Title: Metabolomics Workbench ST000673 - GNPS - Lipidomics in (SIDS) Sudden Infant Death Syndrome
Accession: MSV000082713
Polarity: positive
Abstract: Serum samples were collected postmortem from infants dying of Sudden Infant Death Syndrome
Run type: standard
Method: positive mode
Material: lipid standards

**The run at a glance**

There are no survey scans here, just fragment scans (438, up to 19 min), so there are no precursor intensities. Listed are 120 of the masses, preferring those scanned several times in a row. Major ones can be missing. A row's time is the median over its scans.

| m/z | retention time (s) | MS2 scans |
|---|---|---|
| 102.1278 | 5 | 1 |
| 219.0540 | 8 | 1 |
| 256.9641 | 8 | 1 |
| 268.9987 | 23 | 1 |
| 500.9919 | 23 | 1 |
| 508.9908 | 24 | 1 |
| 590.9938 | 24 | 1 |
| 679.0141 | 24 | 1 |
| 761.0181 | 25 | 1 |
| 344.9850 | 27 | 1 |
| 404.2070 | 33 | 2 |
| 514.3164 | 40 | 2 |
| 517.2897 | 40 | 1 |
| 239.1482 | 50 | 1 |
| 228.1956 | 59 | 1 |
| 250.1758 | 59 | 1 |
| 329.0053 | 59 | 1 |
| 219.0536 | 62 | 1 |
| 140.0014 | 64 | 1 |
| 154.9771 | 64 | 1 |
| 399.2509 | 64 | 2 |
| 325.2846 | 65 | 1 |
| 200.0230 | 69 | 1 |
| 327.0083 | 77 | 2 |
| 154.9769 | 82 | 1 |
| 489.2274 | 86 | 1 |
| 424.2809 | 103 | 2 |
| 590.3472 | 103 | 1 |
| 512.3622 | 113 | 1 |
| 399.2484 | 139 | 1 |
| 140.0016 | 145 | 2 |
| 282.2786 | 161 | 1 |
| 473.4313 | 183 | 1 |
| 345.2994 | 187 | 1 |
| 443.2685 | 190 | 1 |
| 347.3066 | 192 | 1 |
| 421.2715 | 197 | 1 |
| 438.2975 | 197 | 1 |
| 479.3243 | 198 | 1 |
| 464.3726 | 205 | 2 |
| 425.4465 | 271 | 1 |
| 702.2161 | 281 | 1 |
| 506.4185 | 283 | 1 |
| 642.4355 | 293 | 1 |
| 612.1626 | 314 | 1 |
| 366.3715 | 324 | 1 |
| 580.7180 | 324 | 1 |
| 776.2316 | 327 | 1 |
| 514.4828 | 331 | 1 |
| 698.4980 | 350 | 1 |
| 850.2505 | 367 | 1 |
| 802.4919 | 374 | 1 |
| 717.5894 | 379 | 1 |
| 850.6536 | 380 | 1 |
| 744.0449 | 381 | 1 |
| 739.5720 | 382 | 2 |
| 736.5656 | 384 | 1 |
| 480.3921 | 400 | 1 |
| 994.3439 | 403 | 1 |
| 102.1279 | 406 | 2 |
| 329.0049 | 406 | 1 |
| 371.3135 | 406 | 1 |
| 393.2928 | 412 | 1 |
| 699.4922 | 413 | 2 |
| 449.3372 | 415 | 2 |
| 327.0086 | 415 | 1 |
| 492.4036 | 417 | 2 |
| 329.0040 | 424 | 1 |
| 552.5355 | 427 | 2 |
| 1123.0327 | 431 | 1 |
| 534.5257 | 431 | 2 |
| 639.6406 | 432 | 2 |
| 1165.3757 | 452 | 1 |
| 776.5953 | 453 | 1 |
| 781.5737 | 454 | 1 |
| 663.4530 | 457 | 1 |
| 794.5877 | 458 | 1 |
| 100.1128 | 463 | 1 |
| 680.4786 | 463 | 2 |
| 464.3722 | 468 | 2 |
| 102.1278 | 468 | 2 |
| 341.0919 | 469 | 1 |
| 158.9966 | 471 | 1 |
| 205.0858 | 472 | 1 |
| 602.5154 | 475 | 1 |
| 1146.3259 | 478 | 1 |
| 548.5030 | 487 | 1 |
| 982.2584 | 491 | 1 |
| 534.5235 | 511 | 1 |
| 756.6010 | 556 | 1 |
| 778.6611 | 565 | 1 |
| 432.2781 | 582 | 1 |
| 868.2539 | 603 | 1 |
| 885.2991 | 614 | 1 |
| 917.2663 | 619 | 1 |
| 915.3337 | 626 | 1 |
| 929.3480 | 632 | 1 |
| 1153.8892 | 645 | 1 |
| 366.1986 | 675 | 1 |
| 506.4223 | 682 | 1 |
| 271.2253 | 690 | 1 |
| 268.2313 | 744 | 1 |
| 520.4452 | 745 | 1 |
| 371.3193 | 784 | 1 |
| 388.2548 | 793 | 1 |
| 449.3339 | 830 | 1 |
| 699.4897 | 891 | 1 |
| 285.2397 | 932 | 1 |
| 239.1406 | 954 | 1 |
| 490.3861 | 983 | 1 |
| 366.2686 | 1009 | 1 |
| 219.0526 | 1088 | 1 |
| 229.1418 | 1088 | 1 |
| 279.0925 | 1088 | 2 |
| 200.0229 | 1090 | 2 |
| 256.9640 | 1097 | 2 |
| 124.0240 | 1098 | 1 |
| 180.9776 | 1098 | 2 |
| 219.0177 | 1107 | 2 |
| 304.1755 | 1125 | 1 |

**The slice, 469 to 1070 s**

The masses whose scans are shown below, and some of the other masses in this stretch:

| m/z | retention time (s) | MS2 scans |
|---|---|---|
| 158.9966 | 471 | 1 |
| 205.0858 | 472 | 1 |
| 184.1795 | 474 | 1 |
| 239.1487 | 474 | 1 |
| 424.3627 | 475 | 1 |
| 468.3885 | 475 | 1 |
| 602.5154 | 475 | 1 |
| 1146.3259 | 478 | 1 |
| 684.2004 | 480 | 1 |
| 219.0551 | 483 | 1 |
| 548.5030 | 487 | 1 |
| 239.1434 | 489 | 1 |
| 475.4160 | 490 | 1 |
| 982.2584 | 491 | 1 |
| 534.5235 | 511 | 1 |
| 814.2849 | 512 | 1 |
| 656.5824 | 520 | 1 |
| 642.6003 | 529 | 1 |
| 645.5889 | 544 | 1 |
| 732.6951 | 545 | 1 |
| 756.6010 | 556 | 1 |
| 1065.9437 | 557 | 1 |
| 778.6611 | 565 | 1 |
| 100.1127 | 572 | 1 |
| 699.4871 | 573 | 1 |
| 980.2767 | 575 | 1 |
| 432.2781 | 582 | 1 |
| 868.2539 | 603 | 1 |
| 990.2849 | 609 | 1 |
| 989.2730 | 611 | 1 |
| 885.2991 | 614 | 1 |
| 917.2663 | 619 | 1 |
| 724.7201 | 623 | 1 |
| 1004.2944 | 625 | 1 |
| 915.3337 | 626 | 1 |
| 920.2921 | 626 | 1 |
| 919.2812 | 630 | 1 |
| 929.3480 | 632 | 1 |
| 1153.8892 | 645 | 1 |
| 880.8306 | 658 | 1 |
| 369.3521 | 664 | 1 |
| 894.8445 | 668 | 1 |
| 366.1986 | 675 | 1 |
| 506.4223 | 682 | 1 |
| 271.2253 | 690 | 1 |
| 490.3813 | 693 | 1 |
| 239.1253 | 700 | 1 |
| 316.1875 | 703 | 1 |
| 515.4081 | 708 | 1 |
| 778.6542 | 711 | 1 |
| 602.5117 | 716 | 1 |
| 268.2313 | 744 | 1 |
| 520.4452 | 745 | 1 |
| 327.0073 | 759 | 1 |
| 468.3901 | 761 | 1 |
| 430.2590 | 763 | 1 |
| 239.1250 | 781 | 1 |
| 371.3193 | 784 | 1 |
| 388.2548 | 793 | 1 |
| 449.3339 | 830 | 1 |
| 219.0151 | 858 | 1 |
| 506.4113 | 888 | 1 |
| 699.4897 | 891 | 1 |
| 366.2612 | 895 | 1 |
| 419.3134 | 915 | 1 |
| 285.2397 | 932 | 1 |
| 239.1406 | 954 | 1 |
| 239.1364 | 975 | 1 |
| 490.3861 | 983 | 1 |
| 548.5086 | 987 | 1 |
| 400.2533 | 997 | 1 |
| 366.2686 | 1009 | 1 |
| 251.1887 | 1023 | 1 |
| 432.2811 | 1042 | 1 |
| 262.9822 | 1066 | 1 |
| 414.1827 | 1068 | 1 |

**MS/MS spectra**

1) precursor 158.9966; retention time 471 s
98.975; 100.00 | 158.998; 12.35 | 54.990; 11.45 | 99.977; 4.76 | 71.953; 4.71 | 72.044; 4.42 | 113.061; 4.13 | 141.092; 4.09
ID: Likely inorganic or metal-containing ion. Estimated probability 0.80.

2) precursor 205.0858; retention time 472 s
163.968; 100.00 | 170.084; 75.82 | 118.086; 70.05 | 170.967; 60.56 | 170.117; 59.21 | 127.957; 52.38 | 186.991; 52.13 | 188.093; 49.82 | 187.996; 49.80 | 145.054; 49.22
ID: Tentative composition C12H13O3+. This spectrum alone may not be enough to confirm it. Some main peaks are unassigned, so the spectrum may be mixed.

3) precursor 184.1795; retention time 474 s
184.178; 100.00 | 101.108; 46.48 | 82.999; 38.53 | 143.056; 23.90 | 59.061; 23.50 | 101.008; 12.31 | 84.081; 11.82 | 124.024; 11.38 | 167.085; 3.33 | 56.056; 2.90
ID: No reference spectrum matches. No formula scored well. Low-mass fragments fit 101.108 C5H13N2+, 84.081 C5H10N+, 59.061 C2H7N2+.

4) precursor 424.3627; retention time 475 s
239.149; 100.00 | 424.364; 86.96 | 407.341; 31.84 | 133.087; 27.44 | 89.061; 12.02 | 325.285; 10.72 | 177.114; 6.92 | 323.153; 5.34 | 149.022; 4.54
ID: Tentative composition C22H50NO6+. This spectrum alone may not be enough to confirm it. Estimated probability 0.76.
Structure candidates for C22H46O6 [M+NH4]+, most likely first: Laureth-5, CCCCCCCCCCCCOCCOCCOCCOCCOCCO, p=0.18 | CCCCCCCCCCC(C)OCCOCCOCCOCCOCCO, p=0.14 | CCCCCCCCCC(CC)OCCOCCOCCOCCOCCO, p=0.07 | something else, p=0.61
Peak formulas, by exact mass: 239.149 = C10H23O6+ | 424.364 = C22H50NO6+ precursor

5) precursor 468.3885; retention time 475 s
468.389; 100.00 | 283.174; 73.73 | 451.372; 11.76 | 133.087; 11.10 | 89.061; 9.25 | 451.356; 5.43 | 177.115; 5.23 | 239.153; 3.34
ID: Tentative composition C24H54NO7+. This spectrum alone may not be enough to confirm it. Estimated probability 0.77.
Structure candidates for C24H50O7 [M+NH4]+, most likely first: CCCCCCCCCCOCC(C)OCC(C)OCCOCCOCCOCCO (in silico), p=0.11 | something else, p=0.89
Peak formulas, by exact mass: 283.174 = C12H27O7+ | 468.389 = C24H54NO7+ precursor

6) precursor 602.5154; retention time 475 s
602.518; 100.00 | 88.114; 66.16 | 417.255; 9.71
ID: Tentative composition C35H70NO6+. What was isolated is the M+2 isotope of that ion.

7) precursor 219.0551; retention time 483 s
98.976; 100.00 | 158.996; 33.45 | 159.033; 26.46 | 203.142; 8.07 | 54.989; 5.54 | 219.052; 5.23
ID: Likely metal adduct ion. Estimated probability 0.60.

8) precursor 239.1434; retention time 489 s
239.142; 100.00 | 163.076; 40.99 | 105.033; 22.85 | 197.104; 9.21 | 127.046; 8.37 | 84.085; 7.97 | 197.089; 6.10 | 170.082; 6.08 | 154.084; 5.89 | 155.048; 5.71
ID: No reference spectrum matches. No formula scored well.

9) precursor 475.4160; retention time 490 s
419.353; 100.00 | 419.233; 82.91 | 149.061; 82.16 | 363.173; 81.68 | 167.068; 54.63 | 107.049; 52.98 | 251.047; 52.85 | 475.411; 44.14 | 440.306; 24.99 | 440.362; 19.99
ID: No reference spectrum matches. No formula scored well. Mass differences fit C4H8 to 419.353.

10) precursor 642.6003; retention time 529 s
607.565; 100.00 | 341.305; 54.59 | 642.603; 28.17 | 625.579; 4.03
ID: Tentative composition C39H80NO5+.
Peak formulas, by exact mass: 341.305 = C21H41O3+ | 607.565 = C39H75O4+ | 625.579 = C39H77O5+ | 642.603 = C39H80NO5+ precursor

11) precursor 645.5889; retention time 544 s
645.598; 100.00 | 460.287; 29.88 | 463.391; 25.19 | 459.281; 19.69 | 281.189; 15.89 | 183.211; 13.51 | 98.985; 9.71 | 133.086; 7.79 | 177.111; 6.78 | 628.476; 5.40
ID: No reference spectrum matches. No formula scored well.

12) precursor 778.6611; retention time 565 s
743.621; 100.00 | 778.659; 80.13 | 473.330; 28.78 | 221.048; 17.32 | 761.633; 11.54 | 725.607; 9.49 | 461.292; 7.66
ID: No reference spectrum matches. No formula scored well. Mass differences fit NH3 to 761.633, H2O + NH3 to 743.621.

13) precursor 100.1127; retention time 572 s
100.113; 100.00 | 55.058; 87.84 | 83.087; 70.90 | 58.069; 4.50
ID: Ion formula C6H14N+; adduct and structure open.

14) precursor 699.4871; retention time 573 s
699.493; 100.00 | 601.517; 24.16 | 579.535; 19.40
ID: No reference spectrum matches. Tentative formulas, best first: C39H73O6P2+ 0.24.

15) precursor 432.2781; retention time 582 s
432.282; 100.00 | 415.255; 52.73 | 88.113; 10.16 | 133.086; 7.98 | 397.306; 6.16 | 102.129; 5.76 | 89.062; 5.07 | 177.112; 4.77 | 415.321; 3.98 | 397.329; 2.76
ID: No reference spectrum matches. Tentative formulas, best first: C22H42NO5S+ 0.38. Mass differences fit NH3 to 415.255. Low-mass fragments fit 102.129 C6H16N+, 88.113 C5H14N+.

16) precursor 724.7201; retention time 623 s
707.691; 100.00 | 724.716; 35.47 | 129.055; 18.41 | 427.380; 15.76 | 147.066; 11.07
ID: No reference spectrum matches. Tentative formulas, best first: C46H94NO4+ 0.83. If right, neutral C46H90O4, [M+NH4]+. If C46H94NO4+: assigned product ions: 707.691 C46H91O4+, 427.380 C26H51O4+, 147.066 C6H11O4+, 129.055 C6H9O3+.

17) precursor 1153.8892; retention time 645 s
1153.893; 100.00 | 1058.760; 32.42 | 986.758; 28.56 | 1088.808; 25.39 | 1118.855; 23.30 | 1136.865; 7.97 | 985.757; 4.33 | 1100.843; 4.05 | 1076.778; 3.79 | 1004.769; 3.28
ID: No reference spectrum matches. No formula scored well. Mass differences fit NH3 to 1136.865, H2O + NH3 to 1118.855.

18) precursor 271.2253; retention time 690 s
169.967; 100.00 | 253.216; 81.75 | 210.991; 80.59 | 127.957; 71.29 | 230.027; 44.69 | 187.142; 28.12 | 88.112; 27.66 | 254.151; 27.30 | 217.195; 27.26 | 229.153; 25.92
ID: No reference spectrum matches. No formula scored well. Mass differences fit H2O to 253.216, 3 H2O to 217.195.

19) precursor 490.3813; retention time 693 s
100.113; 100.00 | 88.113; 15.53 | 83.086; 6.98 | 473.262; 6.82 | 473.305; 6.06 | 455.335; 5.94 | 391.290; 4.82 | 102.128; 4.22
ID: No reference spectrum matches. No formula scored well. Low-mass fragments fit 100.113 C6H14N+, 83.086 C6H11+.

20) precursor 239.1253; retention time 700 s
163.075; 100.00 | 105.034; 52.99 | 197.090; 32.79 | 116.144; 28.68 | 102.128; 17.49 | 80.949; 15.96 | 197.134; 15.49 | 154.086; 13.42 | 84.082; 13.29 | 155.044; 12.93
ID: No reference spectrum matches. No formula scored well.

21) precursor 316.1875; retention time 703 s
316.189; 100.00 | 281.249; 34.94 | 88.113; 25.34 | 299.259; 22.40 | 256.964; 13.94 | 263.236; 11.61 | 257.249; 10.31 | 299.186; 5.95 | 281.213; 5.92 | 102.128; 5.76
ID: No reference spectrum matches. No formula scored well. Low-mass fragments fit 102.128 C6H16N+, 88.113 C5H14N+.

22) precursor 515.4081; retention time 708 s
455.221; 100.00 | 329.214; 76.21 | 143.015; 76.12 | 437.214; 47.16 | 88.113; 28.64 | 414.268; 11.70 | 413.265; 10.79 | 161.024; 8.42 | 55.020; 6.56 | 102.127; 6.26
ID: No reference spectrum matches. No formula scored well. Low-mass fragments fit 102.127 C6H16N+.

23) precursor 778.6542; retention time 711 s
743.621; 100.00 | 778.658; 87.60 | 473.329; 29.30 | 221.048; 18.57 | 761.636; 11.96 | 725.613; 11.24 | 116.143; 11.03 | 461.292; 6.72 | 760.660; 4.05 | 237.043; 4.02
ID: Tentative composition C47H88NO7+. This spectrum alone may not be enough to confirm it. Estimated probability 0.50.
Peak formulas, by exact mass: 725.613 = C47H81O5+ | 743.621 = C47H83O6+ | 778.658 = C47H88NO7+ precursor

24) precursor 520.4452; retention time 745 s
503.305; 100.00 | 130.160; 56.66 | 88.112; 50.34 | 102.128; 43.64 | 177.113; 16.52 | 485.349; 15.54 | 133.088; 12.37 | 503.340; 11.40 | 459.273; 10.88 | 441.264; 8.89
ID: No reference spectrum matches. No formula scored well. Low-mass fragments fit 130.160 C8H20N+, 102.128 C6H16N+, 88.112 C5H14N+.

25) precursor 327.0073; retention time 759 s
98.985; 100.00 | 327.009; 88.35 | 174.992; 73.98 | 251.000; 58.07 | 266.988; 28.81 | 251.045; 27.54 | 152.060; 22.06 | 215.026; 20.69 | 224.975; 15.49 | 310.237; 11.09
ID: C9H19Cl3O4P+; most likely C9H18Cl3O4P as [M+H]+. No structure assigned.

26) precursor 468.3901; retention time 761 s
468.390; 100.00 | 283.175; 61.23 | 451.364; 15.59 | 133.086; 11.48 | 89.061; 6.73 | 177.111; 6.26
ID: [M+NH4]+ of C24H50O7; a weak lead is Hexaethylene glycol monododecyl ether, CCCCCCCCCCCCOCCOCCOCCOCCOCCOCCO or something close to it. Estimated probability 0.51. Likely class: Organooxygen compounds.
Structure candidates for C24H50O7 [M+NH4]+, most likely first: Hexaethylene glycol monododecyl ether, CCCCCCCCCCCCOCCOCCOCCOCCOCCOCCO, p=0.27 | CCCCCCCCCCC(C)OCCOCCOCCOCCOCCOCCO (in silico), p=0.04 | CCCCCCCC(CCCC)OCCOCCOCCOCCOCCOCCO, p=0.03 | something else, p=0.66
Peak formulas, by exact mass: 283.175 = C12H27O7+ | 451.364 = C24H51O7+ | 468.390 = C24H54NO7+ precursor

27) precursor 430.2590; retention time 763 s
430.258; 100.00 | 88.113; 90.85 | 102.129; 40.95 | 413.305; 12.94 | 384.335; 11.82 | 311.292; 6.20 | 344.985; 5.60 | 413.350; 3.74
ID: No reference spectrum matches. Tentative formulas, best first: C25H36NO5+ 0.40. Low-mass fragments fit 102.129 C6H16N+, 88.113 C5H14N+.

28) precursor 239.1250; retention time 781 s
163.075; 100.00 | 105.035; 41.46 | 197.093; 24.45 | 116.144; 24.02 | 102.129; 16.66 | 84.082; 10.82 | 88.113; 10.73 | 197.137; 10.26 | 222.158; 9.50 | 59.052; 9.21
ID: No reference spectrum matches. No formula scored well.

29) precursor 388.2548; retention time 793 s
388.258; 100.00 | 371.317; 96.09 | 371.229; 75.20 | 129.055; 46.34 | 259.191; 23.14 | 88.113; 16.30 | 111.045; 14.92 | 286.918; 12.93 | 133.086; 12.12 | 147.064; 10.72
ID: Tentative composition C16H38NO9+. Estimated probability 0.73.
Peak formulas, by exact mass: 111.045 = C6H7O2+ | 129.055 = C6H9O3+ | 133.086 = C6H13O3+ | 147.064 = C6H11O4+ | 259.191 = C14H27O4+ | 371.229 = C16H35O9+ | 388.258 = C16H38NO9+ precursor

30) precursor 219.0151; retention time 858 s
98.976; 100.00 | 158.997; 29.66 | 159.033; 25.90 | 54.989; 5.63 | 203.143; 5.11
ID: Reads as calcium adduct ion (CaC4H9N3O5+). Estimated probability 0.62.

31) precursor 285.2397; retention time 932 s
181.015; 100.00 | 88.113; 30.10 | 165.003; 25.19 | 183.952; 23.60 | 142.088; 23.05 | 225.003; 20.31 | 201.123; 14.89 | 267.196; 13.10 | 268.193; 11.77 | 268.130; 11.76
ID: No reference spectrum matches. No formula scored well.

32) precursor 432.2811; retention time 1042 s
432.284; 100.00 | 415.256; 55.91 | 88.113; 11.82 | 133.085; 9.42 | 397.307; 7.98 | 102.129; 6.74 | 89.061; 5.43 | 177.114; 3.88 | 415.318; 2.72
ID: Likely Nonaethylene glycol, OCCOCCOCCOCCOCCOCCOCCOCCOCCO (C18H38O10, [M+NH4]+). Estimated probability 0.83.
Structure candidates for C18H38O10 [M+NH4]+, most likely first: Nonaethylene glycol, OCCOCCOCCOCCOCCOCCOCCOCCOCCO, p=0.83 | something else, p=0.17
Peak formulas, by exact mass: 89.061 = C4H9O2+ (piece *CCOCCO) | 133.085 = C6H13O3+ (piece *CCOCCOCCO) | 415.256 = C18H39O10+ | 432.284 = C18H42NO10+ precursor

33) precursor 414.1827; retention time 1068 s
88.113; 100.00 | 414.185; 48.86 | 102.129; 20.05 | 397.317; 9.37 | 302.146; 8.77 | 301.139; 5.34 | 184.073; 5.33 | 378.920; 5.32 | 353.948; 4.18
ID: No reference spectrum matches. Tentative formulas, best first: C22H28N3O3S+ 0.09. Low-mass fragments fit 102.129 C6H16N+, 88.113 C5H14N+.

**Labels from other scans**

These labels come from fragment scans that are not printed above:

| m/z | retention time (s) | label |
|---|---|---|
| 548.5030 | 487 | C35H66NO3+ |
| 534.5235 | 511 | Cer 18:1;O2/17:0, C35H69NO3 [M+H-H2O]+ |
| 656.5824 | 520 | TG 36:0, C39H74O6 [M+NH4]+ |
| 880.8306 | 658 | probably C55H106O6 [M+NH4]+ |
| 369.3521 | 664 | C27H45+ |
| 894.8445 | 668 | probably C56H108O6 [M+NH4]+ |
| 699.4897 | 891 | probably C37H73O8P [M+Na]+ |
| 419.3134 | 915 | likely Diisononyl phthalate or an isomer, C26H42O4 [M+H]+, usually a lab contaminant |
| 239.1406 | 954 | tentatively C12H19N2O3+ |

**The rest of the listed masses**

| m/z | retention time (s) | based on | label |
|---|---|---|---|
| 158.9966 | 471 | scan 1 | probably an inorganic or metal-containing ion |
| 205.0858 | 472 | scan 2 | tentatively C12H13O3+ (the spectrum may be mixed) |
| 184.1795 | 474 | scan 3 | unknown |
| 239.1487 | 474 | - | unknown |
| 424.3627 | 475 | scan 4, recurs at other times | tentatively C22H50NO6+ (perhaps background, or a peak's tail) |
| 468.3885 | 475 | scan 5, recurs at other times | tentatively C24H54NO7+ (perhaps background, or a peak's tail) |
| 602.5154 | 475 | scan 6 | perhaps an isotope peak of C35H70NO6+ |
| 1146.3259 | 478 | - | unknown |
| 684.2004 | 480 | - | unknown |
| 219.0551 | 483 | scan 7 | probably a metal adduct ion |
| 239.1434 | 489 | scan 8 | unknown |
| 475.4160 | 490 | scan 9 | unknown |
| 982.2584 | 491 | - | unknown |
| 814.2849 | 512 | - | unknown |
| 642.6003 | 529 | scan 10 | tentatively C39H80NO5+ |
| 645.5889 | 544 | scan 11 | unknown |
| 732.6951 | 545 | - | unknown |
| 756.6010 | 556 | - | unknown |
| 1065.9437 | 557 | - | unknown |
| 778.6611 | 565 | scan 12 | unknown |
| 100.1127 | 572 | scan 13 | probably C6H14N+ |
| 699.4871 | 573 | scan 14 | unknown |
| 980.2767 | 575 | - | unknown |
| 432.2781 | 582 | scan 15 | unknown |
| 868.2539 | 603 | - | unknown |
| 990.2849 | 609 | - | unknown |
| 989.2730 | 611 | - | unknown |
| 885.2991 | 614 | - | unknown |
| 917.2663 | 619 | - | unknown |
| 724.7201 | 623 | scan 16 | unknown |
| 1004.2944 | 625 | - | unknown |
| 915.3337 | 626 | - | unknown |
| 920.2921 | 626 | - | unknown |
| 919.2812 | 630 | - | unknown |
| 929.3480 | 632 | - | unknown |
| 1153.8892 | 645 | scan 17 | unknown |
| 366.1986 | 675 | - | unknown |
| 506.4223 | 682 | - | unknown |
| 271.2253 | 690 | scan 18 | unknown |
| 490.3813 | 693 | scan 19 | unknown |
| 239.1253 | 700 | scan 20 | unknown |
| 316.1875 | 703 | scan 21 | unknown |
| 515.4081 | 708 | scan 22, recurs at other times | unknown (perhaps background, or a peak's tail) |
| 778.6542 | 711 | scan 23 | tentatively C47H88NO7+ |
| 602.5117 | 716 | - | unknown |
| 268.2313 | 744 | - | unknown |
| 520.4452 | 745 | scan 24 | unknown |
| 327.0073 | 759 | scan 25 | probably C9H18Cl3O4P [M+H]+ |
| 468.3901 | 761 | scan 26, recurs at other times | tentatively Hexaethylene glycol monododecyl ether or an isomer, C24H50O7 [M+NH4]+, usually a lab contaminant (perhaps background, or a peak's tail) |
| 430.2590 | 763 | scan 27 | unknown |
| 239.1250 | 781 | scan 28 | unknown |
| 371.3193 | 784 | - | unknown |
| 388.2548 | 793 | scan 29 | tentatively C16H38NO9+ |
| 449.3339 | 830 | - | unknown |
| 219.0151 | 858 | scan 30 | probably a calcium adduct ion |
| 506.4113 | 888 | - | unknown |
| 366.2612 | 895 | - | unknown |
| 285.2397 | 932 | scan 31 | unknown |
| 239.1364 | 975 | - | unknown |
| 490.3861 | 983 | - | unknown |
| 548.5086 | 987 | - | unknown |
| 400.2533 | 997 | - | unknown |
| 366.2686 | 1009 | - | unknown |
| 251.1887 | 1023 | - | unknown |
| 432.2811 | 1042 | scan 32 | likely Nonaethylene glycol, C18H38O10 [M+NH4]+, usually a lab contaminant |
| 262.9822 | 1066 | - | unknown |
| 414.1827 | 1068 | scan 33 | unknown |